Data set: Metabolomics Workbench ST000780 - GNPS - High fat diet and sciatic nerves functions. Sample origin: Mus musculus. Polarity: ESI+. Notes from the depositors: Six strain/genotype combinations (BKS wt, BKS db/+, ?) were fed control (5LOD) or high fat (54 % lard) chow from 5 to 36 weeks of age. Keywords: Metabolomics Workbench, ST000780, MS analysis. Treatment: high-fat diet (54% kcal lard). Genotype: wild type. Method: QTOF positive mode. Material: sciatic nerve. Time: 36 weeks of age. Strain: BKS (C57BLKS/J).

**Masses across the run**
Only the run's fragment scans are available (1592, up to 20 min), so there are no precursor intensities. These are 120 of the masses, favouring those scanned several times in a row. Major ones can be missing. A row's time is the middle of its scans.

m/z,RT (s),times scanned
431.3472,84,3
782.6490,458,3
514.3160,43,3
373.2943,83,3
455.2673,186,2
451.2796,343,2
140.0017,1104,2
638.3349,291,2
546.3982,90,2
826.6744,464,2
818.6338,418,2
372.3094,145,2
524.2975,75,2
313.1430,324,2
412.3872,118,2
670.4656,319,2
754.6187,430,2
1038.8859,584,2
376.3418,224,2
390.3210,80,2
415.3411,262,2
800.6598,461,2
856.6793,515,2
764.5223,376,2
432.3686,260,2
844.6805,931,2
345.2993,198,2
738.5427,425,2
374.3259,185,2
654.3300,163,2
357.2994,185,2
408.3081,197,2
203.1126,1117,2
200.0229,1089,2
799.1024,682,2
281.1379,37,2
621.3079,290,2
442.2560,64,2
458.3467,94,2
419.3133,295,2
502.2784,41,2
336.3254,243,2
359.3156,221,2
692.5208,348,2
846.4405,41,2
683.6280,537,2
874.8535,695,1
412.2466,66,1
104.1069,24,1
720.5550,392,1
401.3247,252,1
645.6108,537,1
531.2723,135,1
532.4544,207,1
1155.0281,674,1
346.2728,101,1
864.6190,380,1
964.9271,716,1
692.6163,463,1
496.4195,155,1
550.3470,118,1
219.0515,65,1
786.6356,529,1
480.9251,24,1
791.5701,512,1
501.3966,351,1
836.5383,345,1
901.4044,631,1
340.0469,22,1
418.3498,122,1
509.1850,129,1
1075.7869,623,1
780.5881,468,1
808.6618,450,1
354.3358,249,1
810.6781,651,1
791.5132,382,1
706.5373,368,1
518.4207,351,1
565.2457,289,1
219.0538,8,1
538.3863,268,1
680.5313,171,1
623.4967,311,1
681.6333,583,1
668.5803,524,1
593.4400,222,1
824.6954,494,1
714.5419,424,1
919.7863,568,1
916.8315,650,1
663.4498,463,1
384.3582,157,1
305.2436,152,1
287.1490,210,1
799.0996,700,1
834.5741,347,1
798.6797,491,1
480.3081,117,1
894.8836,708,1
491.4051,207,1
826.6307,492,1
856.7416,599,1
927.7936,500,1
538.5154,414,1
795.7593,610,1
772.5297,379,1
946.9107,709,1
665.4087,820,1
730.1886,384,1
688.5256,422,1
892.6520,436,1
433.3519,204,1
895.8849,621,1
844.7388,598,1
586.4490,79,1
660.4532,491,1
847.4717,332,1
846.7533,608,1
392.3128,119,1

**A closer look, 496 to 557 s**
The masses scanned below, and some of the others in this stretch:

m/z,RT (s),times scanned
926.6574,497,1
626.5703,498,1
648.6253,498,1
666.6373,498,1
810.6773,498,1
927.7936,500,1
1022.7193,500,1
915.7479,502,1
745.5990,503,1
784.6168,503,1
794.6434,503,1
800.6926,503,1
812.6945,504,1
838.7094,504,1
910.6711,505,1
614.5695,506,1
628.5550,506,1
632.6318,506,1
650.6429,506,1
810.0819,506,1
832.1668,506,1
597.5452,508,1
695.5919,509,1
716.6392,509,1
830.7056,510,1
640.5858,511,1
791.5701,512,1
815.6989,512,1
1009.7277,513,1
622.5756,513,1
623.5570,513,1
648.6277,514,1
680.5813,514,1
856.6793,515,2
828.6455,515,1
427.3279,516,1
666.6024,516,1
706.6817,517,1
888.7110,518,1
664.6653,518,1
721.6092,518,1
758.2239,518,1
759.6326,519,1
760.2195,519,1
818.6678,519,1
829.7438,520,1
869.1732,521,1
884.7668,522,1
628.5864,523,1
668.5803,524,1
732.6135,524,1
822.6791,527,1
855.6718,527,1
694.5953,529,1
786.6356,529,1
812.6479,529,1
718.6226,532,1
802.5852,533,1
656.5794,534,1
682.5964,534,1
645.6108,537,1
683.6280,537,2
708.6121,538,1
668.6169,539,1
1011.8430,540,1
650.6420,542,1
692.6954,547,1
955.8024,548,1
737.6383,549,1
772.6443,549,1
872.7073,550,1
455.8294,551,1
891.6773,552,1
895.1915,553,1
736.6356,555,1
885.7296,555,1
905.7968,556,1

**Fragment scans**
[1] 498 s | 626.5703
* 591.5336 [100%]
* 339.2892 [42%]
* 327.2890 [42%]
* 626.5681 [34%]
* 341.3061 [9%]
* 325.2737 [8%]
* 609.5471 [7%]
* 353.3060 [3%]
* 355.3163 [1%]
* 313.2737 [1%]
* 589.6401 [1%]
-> Fragments are those of a diacylglycerol. Mass fits DG 17:0_18:1, C38H72O5, as [M+NH4]+.
Annotated peaks: m/z 325.2737 C20H37O3+; m/z 327.2890 C20H39O3+; m/z 339.2892 C21H39O3+; m/z 341.3061 C21H41O3+; m/z 591.5336 C38H71O4+ (H2O + NH3 lost); m/z 609.5471 C38H73O5+ (NH3 lost); m/z 626.5681 C38H76NO5+ (precursor)

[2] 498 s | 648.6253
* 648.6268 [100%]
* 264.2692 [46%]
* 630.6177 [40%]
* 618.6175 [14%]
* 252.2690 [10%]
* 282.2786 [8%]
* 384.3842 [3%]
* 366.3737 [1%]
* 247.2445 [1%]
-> ceramide; Cer 18:1;O2/24:1; C42H81NO3; [M+H]+.
Annotated peaks: m/z 252.2690 C17H34N+; m/z 264.2692 C18H34N+; m/z 282.2786 C18H36NO+; m/z 384.3842 C24H50NO2+; m/z 618.6175 C41H80NO2+ (CH2O lost); m/z 630.6177 C42H80NO2+ (H2O lost); m/z 648.6268 C42H82NO3+ (precursor)

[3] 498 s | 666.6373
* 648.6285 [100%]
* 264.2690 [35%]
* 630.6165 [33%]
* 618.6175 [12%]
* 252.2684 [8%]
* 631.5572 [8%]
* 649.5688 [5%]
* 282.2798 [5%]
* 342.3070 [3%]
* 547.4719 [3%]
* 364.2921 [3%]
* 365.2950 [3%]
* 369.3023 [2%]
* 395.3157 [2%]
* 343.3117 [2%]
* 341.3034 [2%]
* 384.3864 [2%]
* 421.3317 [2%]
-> Lipid Cer 42:1;O3 (C42H83NO4, [M+H]+); chains and positions are not fixed. Confidence 0.98.
Annotated peaks: m/z 252.2684 C17H34N+; m/z 264.2690 C18H34N+; m/z 282.2798 C18H36NO+; m/z 618.6175 C41H80NO2+ (CH4O2 lost); m/z 630.6165 C42H80NO2+ (2 H2O lost); m/z 648.6285 C42H82NO3+ (H2O lost)

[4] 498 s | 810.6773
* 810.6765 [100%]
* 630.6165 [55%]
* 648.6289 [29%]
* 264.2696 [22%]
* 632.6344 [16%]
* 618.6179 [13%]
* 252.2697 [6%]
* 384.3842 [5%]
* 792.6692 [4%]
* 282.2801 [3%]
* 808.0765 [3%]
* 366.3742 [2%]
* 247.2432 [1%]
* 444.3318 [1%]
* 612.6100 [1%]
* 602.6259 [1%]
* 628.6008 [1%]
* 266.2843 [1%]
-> Lipid: HexCer 18:1;O2/24:1 (C48H91NO8, [M+H]+).
Annotated peaks: m/z 252.2697 C17H34N+; m/z 264.2696 C18H34N+; m/z 282.2801 C18H36NO+; m/z 384.3842 C24H50NO2+; m/z 618.6179 C41H80NO2+; m/z 630.6165 C42H80NO2+; m/z 632.6344 C42H82NO2+; m/z 648.6289 C42H82NO3+; m/z 792.6692 C48H90NO7+ (H2O lost); m/z 810.6765 C48H92NO8+ (precursor)

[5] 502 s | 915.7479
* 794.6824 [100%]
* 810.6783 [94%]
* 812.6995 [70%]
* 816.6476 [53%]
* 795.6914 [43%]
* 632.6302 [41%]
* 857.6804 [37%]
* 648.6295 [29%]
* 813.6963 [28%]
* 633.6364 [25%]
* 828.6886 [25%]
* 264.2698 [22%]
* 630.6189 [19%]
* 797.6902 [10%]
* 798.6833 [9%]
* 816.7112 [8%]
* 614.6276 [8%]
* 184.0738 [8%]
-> Best ion formula, uncertain: C52H104N2O8P+. Confidence 0.59.
Annotated peaks: m/z 184.0738 C5H15NO4P+; m/z 264.2698 C18H34N+; m/z 614.6276 C42H80NO+; m/z 630.6189 C42H80NO2+; m/z 648.6295 C42H82NO3+; m/z 794.6824 C48H93NO5P+; m/z 816.6476 C46H91NO8P+ (C6H13N lost); m/z 828.6886 C48H95NO7P+ (C4H9NO lost); m/z 857.6804 C48H94N2O8P+ (C4H10 lost)

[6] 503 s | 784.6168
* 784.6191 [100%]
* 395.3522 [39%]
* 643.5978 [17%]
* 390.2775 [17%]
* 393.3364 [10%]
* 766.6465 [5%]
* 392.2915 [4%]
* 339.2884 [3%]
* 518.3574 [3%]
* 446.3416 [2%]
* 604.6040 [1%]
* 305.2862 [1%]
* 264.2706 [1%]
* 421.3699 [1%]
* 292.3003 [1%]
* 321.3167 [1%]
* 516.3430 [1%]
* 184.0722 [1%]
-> C45H87NO7P+; most likely C45H86NO7P as [M+H]+. No structure assigned. Confidence 0.99. Likely class: Glycerophospholipids.
Annotated peaks: m/z 339.2884 C21H39O3+; m/z 392.2915 C20H43NO4P+; m/z 393.3364 C25H45O3+; m/z 395.3522 C25H47O3+; m/z 446.3416 C24H49NO4P+; m/z 784.6191 C45H87NO7P+ (precursor)

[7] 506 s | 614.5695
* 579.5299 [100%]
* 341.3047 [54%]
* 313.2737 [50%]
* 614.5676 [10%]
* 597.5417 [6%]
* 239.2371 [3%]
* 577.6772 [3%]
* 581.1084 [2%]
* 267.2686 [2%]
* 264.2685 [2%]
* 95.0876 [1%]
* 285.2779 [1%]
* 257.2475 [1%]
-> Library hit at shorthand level: DG 16:0_18:0 | C37H72O5 | [M+NH4]+. Belongs to diacylglycerol.
Annotated peaks: m/z 239.2371 C16H31O+; m/z 257.2475 C16H33O2+; m/z 267.2686 C18H35O+; m/z 285.2779 C18H37O2+; m/z 313.2737 C19H37O3+; m/z 341.3047 C21H41O3+; m/z 614.5676 C37H76NO5+ (precursor)

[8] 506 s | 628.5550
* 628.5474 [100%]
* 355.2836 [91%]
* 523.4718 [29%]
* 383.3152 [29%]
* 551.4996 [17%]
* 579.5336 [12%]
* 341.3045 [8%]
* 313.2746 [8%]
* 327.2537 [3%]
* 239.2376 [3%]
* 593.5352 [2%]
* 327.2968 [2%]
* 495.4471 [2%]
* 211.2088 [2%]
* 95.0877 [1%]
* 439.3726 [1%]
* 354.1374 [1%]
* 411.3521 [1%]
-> C37H74NO6+; most likely C37H70O6 as [M+NH4]+. No structure assigned. Confidence 0.98. Likely class: Glycerolipids.
Annotated peaks: m/z 313.2746 C19H37O3+; m/z 341.3045 C21H41O3+; m/z 355.2836 C21H39O4+; m/z 383.3152 C23H43O4+; m/z 523.4718 C33H63O4+; m/z 628.5474 C37H74NO6+ (precursor)

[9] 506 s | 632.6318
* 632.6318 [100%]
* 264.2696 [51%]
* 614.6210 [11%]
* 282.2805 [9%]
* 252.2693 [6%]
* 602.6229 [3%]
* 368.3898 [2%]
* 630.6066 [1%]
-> Composition C42H82NO2+; not identified further. Confidence 1.00. Likely class: Sphingolipids.
Annotated peaks: m/z 252.2693 C17H34N+; m/z 264.2696 C18H34N+; m/z 282.2805 C18H36NO+; m/z 602.6229 C41H80NO+ (CH2O lost); m/z 614.6210 C42H80NO+ (H2O lost); m/z 632.6318 C42H82NO2+ (precursor)

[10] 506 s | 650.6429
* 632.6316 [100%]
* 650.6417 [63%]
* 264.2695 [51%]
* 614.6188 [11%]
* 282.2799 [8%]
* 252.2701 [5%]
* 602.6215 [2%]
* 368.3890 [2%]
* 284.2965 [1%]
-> Level 3: Cer 18:1;O2/24:0 | C42H83NO3 | [M+H]+.
Annotated peaks: m/z 252.2701 C17H34N+; m/z 264.2695 C18H34N+; m/z 282.2799 C18H36NO+; m/z 632.6316 C42H82NO2+ (H2O lost); m/z 650.6417 C42H84NO3+ (precursor)

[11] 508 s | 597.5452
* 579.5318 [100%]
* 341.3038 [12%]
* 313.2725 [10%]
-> Elutes with scan 7, and the two masses fit one molecule, C37H72O5, as [M+NH4]+ there and [M+H]+ here. That would make the ion C37H73O5+.
Annotated peaks: m/z 313.2725 C19H37O3+; m/z 341.3038 C21H41O3+; m/z 579.5318 C37H71O4+ (H2O lost)

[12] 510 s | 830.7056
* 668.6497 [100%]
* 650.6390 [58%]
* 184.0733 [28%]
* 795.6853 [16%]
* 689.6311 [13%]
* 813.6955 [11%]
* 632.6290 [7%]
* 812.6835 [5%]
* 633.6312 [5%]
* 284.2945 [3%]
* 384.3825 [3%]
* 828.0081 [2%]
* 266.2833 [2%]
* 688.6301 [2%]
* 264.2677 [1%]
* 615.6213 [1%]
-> Composition C48H96NO9+; not identified further. Confidence 0.96. Likely class: Sphingolipids.
Annotated peaks: m/z 633.6312 C46H81+; m/z 650.6390 C46H82O+•; m/z 668.6497 C46H84O2+•; m/z 689.6311 C41H85O7+

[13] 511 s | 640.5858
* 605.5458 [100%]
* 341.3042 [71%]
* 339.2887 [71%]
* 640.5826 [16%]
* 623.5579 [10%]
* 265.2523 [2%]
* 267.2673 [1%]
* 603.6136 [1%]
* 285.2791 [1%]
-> Level 3: DG 18:0_18:1 | C39H74O5 | [M+NH4]+.
Annotated peaks: m/z 339.2887 C21H39O3+; m/z 341.3042 C21H41O3+; m/z 623.5579 C39H75O5+ (NH3 lost); m/z 640.5826 C39H78NO5+ (precursor)

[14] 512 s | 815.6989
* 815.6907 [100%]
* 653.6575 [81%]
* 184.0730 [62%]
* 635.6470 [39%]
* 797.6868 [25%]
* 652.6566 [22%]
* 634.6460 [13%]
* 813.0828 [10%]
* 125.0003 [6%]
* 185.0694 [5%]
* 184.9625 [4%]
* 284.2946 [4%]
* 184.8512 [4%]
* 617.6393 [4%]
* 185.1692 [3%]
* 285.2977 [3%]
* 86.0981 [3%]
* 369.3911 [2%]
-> SM 42:1;O2, C47H95N2O6P, [M+H]+; sphingomyelin by its class-specific fragments.
Annotated peaks: m/z 125.0003 C2H6O4P+; m/z 184.0730 C5H15NO4P+; m/z 185.0694 C4H14N2O4P+; m/z 284.2946 C18H38NO+; m/z 617.6393 C41H81N2O+; m/z 797.6868 C47H94N2O5P+ (H2O lost)

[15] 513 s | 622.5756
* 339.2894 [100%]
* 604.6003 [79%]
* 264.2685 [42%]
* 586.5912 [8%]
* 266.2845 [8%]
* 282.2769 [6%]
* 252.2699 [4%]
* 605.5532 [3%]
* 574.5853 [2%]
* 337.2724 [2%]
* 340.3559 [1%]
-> Composition C39H76NO4+; not identified further. Confidence 0.98. Likely class: Glycerolipids.
Annotated peaks: m/z 252.2699 C17H34N+; m/z 264.2685 C18H34N+; m/z 266.2845 C18H36N+; m/z 339.2894 C21H39O3+

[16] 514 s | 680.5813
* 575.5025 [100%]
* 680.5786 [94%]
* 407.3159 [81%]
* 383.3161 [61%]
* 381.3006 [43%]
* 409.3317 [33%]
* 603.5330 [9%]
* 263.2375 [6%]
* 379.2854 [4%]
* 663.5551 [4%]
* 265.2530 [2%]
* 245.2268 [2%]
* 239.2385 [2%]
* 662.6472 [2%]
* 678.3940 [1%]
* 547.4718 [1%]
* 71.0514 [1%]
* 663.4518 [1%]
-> C41H78NO6+; most likely C41H74O6 as [M+NH4]+. No structure assigned. Confidence 1.00. Likely class: Glycerolipids.
Annotated peaks: m/z 263.2375 C18H31O+; m/z 381.3006 C23H41O4+; m/z 383.3161 C23H43O4+; m/z 407.3159 C25H43O4+; m/z 409.3317 C25H45O4+; m/z 575.5025 C37H67O4+; m/z 603.5330 C39H71O4+ (C2H7NO2 lost); m/z 680.5786 C41H78NO6+ (precursor)

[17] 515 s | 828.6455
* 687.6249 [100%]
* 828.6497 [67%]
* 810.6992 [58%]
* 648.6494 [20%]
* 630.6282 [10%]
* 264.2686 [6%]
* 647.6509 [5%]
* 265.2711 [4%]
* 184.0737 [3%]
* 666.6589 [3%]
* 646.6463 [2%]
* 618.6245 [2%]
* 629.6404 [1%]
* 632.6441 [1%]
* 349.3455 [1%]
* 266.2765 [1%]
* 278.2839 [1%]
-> Level 3: PE 42:2 | C47H90NO8P | [M+H]+.
Annotated peaks: m/z 264.2686 C18H34N+; m/z 828.6497 C47H91NO8P+ (precursor)

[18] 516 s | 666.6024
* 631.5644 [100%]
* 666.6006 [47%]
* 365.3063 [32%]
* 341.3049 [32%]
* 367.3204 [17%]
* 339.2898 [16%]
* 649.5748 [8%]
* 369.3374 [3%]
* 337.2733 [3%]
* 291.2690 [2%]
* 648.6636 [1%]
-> Fragments are those of a diacylglycerol. Mass fits DG 38:2, C41H76O5, as [M+NH4]+.
Annotated peaks: m/z 339.2898 C21H39O3+; m/z 341.3049 C21H41O3+; m/z 365.3063 C23H41O3+; m/z 367.3204 C23H43O3+; m/z 631.5644 C41H75O4+ (H2O + NH3 lost); m/z 649.5748 C41H77O5+ (NH3 lost); m/z 666.6006 C41H80NO5+ (precursor)

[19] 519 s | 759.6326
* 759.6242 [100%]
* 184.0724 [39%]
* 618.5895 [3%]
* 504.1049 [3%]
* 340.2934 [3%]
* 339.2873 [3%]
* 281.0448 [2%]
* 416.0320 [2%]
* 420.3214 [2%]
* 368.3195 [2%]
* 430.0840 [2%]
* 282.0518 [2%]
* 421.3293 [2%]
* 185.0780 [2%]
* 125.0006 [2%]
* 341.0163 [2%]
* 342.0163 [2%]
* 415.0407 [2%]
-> [M+H]+ of SM 38:1;O2, C43H87N2O6P (rule-based lipid annotation).
Annotated peaks: m/z 125.0006 C2H6O4P+; m/z 184.0724 C5H15NO4P+

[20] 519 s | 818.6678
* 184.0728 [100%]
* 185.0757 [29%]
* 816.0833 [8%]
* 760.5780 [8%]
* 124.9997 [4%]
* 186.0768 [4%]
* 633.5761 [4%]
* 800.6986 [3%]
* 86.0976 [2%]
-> C46H93NO8P+; most likely C46H92NO8P as [M+H]+. No structure assigned. Confidence 0.98. Likely class: Glycerophospholipids.
Annotated peaks: m/z 124.9997 C2H6O4P+; m/z 184.0728 C5H15NO4P+

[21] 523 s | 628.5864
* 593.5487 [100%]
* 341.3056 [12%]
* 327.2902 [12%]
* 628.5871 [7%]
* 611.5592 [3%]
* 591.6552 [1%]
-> C38H78NO5+; most likely C38H74O5 as [M+NH4]+. No structure assigned. Confidence 0.99. Likely class: Glycerolipids.
Annotated peaks: m/z 327.2902 C20H39O3+; m/z 341.3056 C21H41O3+; m/z 593.5487 C38H73O4+ (H2O + NH3 lost); m/z 628.5871 C38H78NO5+ (precursor)

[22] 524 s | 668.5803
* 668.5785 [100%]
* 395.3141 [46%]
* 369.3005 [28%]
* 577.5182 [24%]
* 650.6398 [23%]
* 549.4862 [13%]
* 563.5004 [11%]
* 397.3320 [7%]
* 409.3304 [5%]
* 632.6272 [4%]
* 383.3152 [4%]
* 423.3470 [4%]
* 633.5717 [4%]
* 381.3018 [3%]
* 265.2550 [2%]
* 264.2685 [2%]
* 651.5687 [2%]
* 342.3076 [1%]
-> Best ion formula, uncertain: C40H78NO6+.
Annotated peaks: m/z 264.2685 C18H34N+; m/z 369.3005 C22H41O4+; m/z 381.3018 C23H41O4+; m/z 383.3152 C23H43O4+; m/z 395.3141 C24H43O4+; m/z 397.3320 C24H45O4+; m/z 409.3304 C25H45O4+; m/z 423.3470 C26H47O4+; m/z 549.4862 C35H65O4+; m/z 577.5182 C37H69O4+ (C3H9NO2 lost); m/z 668.5785 C40H78NO6+ (precursor)

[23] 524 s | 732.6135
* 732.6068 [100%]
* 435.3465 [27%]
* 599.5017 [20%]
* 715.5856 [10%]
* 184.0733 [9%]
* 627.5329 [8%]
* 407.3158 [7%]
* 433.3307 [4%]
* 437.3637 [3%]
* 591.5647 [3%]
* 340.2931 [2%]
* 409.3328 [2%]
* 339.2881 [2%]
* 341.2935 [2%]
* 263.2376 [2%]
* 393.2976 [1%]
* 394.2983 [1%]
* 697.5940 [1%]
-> Level 3: TG 42:4 | C45H78O6 | [M+NH4]+.
Annotated peaks: m/z 263.2376 C18H31O+; m/z 339.2881 C21H39O3+; m/z 394.2983 C23H40NO4+; m/z 407.3158 C25H43O4+; m/z 409.3328 C25H45O4+; m/z 433.3307 C27H45O4+; m/z 435.3465 C27H47O4+; m/z 437.3637 C27H49O4+; m/z 599.5017 C39H67O4+; m/z 627.5329 C41H71O4+; m/z 715.5856 C45H79O6+ (NH3 lost); m/z 732.6068 C45H82NO6+ (precursor)

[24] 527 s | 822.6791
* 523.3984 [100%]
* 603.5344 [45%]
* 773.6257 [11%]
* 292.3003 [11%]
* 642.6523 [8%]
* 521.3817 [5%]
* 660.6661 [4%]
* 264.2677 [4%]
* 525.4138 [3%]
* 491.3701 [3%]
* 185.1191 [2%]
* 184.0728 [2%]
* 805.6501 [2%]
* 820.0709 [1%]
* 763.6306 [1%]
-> C49H92NO8+; most likely C49H88O8 as [M+NH4]+. No structure assigned. Confidence 0.99. Likely class: Glycerolipids.
Chance of each structure for C49H88O8 [M+NH4]+: CCCCCCCCC=CCCCCCCCC(=O)OCC(COC(=O)CCCCCCCC=CCCCCCCCC)OC(=O)CCCCCCCC(=O)OC (in silico), p=7%; CCCCCCCCC=CCCCCCCCC(=O)OCC(COC(=O)CCCCCCCC(=O)OC)OC(=O)CCCCCCCC=CCCCCCCCC (in silico), p=6%; none of these, p=87%
Annotated peaks: m/z 292.3003 C20H38N+; m/z 521.3817 C31H53O6+; m/z 523.3984 C31H55O6+; m/z 603.5344 C39H71O4+; m/z 642.6523 C44H84NO+; m/z 660.6661 C44H86NO2+; m/z 773.6257 C48H85O7+

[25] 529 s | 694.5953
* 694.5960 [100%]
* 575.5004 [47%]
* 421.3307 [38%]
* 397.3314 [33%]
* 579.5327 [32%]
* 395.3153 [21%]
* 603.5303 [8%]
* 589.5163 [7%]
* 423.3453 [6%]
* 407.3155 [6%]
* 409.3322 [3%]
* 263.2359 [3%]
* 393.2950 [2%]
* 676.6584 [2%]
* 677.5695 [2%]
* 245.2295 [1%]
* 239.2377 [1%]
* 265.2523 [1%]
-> C42H80NO6+; most likely C42H76O6 as [M+NH4]+. No structure assigned. Confidence 0.97. Likely class: Glycerolipids.
Annotated peaks: m/z 263.2359 C18H31O+; m/z 395.3153 C24H43O4+; m/z 397.3314 C24H45O4+; m/z 407.3155 C25H43O4+; m/z 409.3322 C25H45O4+; m/z 421.3307 C26H45O4+; m/z 423.3453 C26H47O4+; m/z 575.5004 C37H67O4+; m/z 579.5327 C37H71O4+; m/z 589.5163 C38H69O4+; m/z 694.5960 C42H80NO6+ (precursor)

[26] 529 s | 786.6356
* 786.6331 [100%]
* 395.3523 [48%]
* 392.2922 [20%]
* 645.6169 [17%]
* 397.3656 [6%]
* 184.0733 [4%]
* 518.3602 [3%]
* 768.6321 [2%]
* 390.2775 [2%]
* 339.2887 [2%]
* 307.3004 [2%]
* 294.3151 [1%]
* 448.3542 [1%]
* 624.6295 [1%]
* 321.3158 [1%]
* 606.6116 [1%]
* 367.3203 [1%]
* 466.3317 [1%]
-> Composition C45H89NO7P+; not identified further. Confidence 1.00. Likely class: Glycerophospholipids.
Annotated peaks: m/z 184.0733 C5H15NO4P+; m/z 392.2922 C20H43NO4P+; m/z 395.3523 C25H47O3+; m/z 397.3656 C25H49O3+; m/z 518.3602 C27H53NO6P+; m/z 645.6169 C43H81O3+; m/z 768.6321 C45H87NO6P+ (H2O lost); m/z 786.6331 C45H89NO7P+ (precursor)

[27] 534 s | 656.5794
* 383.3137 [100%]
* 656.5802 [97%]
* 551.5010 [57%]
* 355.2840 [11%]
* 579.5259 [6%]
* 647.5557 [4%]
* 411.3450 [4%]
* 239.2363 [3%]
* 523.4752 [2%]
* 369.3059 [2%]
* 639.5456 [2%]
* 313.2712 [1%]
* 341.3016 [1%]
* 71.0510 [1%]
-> [M+NH4]+ of TG 36:0, C39H74O6 (rule-based lipid annotation). Only the total of carbons and double bonds is known.
Annotated peaks: m/z 355.2840 C21H39O4+; m/z 383.3137 C23H43O4+; m/z 551.5010 C35H67O4+; m/z 656.5802 C39H78NO6+ (precursor)

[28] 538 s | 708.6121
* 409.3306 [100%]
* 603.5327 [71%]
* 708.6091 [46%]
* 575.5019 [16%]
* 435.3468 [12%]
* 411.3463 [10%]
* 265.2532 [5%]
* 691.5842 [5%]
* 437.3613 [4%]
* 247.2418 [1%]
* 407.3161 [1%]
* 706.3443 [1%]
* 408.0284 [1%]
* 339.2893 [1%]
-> C43H82NO6+; most likely C43H78O6 as [M+NH4]+. No structure assigned. Confidence 0.99. Likely class: Glycerolipids.
Annotated peaks: m/z 265.2532 C18H33O+; m/z 409.3306 C25H45O4+; m/z 411.3463 C25H47O4+; m/z 435.3468 C27H47O4+; m/z 575.5019 C37H67O4+; m/z 603.5327 C39H71O4+; m/z 691.5842 C43H79O6+ (NH3 lost); m/z 708.6091 C43H82NO6+ (precursor)

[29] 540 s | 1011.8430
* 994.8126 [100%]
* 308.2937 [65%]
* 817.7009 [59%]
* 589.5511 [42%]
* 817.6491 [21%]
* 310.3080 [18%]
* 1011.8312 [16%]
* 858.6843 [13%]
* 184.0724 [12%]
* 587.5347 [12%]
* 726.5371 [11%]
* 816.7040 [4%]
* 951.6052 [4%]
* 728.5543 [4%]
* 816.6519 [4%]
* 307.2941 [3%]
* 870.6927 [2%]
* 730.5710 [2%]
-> C59H116N2O8P+; most likely C59H112NO8P as [M+NH4]+. No structure assigned.

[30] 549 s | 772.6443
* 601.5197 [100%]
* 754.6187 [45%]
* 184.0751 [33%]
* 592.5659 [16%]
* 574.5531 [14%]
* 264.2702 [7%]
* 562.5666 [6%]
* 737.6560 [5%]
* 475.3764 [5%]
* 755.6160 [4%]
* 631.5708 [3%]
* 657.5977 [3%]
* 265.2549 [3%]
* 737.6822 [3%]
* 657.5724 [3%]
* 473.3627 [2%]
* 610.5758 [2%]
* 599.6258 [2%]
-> The ion is best explained as C48H86NO6+.
Annotated peaks: m/z 184.0751 C12H10NO+; m/z 264.2702 C18H34N+; m/z 475.3764 C30H51O4+; m/z 574.5531 C38H72NO2+; m/z 592.5659 C38H74NO3+; m/z 601.5197 C39H69O4+; m/z 755.6160 C48H83O6+ (NH3 lost)

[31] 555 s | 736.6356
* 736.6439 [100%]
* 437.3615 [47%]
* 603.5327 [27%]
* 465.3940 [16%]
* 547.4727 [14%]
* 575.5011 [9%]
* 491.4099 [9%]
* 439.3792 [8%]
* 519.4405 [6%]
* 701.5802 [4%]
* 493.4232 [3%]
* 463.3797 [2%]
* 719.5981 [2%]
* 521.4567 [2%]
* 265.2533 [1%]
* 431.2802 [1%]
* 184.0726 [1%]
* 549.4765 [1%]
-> Tentative formulas, best first: C45H87NO4P+, score 0.13.

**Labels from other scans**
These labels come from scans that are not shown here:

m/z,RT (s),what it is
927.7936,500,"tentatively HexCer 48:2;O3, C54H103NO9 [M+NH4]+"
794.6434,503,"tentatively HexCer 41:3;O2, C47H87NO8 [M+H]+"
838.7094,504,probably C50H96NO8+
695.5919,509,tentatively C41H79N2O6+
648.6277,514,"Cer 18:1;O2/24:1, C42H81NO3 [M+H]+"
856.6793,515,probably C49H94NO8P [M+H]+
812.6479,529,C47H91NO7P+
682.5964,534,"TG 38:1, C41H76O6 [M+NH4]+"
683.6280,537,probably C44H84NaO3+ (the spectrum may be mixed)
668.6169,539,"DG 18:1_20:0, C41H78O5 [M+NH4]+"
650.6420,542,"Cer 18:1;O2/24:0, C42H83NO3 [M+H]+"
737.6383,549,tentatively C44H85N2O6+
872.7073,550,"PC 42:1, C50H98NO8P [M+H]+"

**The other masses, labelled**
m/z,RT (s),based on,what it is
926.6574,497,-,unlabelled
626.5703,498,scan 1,"DG 17:0_18:1, C38H72O5 [M+NH4]+"
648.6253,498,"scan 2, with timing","Cer 18:1;O2/24:1, C42H81NO3 [M+H]+, though it may just be [M+H-H2O]+ of the molecule that gives 666.6373 (Cer 42:1;O3)"
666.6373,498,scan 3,"Cer 42:1;O3, C42H83NO4 [M+H]+"
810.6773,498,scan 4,"HexCer 18:1;O2/24:1, C48H91NO8 [M+H]+"
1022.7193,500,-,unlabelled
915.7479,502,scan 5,tentatively C52H104N2O8P+
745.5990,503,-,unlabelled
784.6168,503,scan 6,probably C45H86NO7P [M+H]+
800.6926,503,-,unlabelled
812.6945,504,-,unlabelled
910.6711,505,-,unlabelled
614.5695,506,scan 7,"putatively DG 16:0_18:0, C37H72O5 [M+NH4]+"
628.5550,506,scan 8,probably C37H70O6 [M+NH4]+
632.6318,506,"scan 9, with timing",probably [M+H-H2O]+ of the molecule that gives 650.6429 (Cer 18:1;O2/24:0)
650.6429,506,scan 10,"Cer 18:1;O2/24:0, C42H83NO3 [M+H]+"
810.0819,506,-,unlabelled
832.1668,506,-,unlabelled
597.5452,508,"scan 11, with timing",probably [M+H]+ of the molecule that gives 614.5695 (putatively DG 16:0_18:0)
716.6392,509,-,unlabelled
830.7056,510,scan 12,C48H96NO9+
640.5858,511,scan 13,"DG 18:0_18:1, C39H74O5 [M+NH4]+"
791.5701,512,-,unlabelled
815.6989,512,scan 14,"SM 42:1;O2, C47H95N2O6P [M+H]+"
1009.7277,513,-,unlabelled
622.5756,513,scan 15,C39H76NO4+
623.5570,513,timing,probably [M+H]+ of the molecule that gives 640.5858 (DG 18:0_18:1)
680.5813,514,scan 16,probably C41H74O6 [M+NH4]+
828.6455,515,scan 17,"PE 42:2, C47H90NO8P [M+H]+"
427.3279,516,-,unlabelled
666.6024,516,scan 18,"DG 38:2, C41H76O5 [M+NH4]+"
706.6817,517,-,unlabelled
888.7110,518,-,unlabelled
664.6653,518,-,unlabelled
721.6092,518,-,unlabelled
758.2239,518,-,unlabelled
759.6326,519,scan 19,"SM 38:1;O2, C43H87N2O6P [M+H]+"
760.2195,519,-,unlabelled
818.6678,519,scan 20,probably C46H92NO8P [M+H]+
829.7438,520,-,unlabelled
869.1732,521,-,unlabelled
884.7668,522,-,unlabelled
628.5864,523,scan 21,probably C38H74O5 [M+NH4]+
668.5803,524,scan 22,tentatively C40H78NO6+
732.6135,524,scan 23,"TG 42:4, C45H78O6 [M+NH4]+"
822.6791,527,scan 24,probably C49H88O8 [M+NH4]+
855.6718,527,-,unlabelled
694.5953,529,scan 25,probably C42H76O6 [M+NH4]+
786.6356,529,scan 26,C45H89NO7P+
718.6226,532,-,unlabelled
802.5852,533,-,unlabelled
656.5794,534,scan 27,"TG 36:0, C39H74O6 [M+NH4]+"
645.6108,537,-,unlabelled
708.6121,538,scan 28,probably C43H78O6 [M+NH4]+
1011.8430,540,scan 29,probably C59H112NO8P [M+NH4]+
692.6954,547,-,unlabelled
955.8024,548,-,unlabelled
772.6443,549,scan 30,C48H86NO6+
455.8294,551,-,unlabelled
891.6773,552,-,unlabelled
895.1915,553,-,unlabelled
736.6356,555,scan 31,unlabelled
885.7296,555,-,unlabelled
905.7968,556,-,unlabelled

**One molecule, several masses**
- At 506 s, 2 masses probably come from one molecule, putatively DG 16:0_18:0 (C37H72O5): 614.5695 [M+NH4]+ and 597.5452 [M+H]+.
- At 506 s, 2 masses probably come from one molecule, Cer 18:1;O2/24:0 (C42H83NO3): 650.6429 [M+H]+ and 632.6318 [M+H-H2O]+.
- At 511 s, 2 masses probably come from one molecule, DG 18:0_18:1 (C39H74O5): 640.5858 [M+NH4]+ and 623.5570 [M+H]+.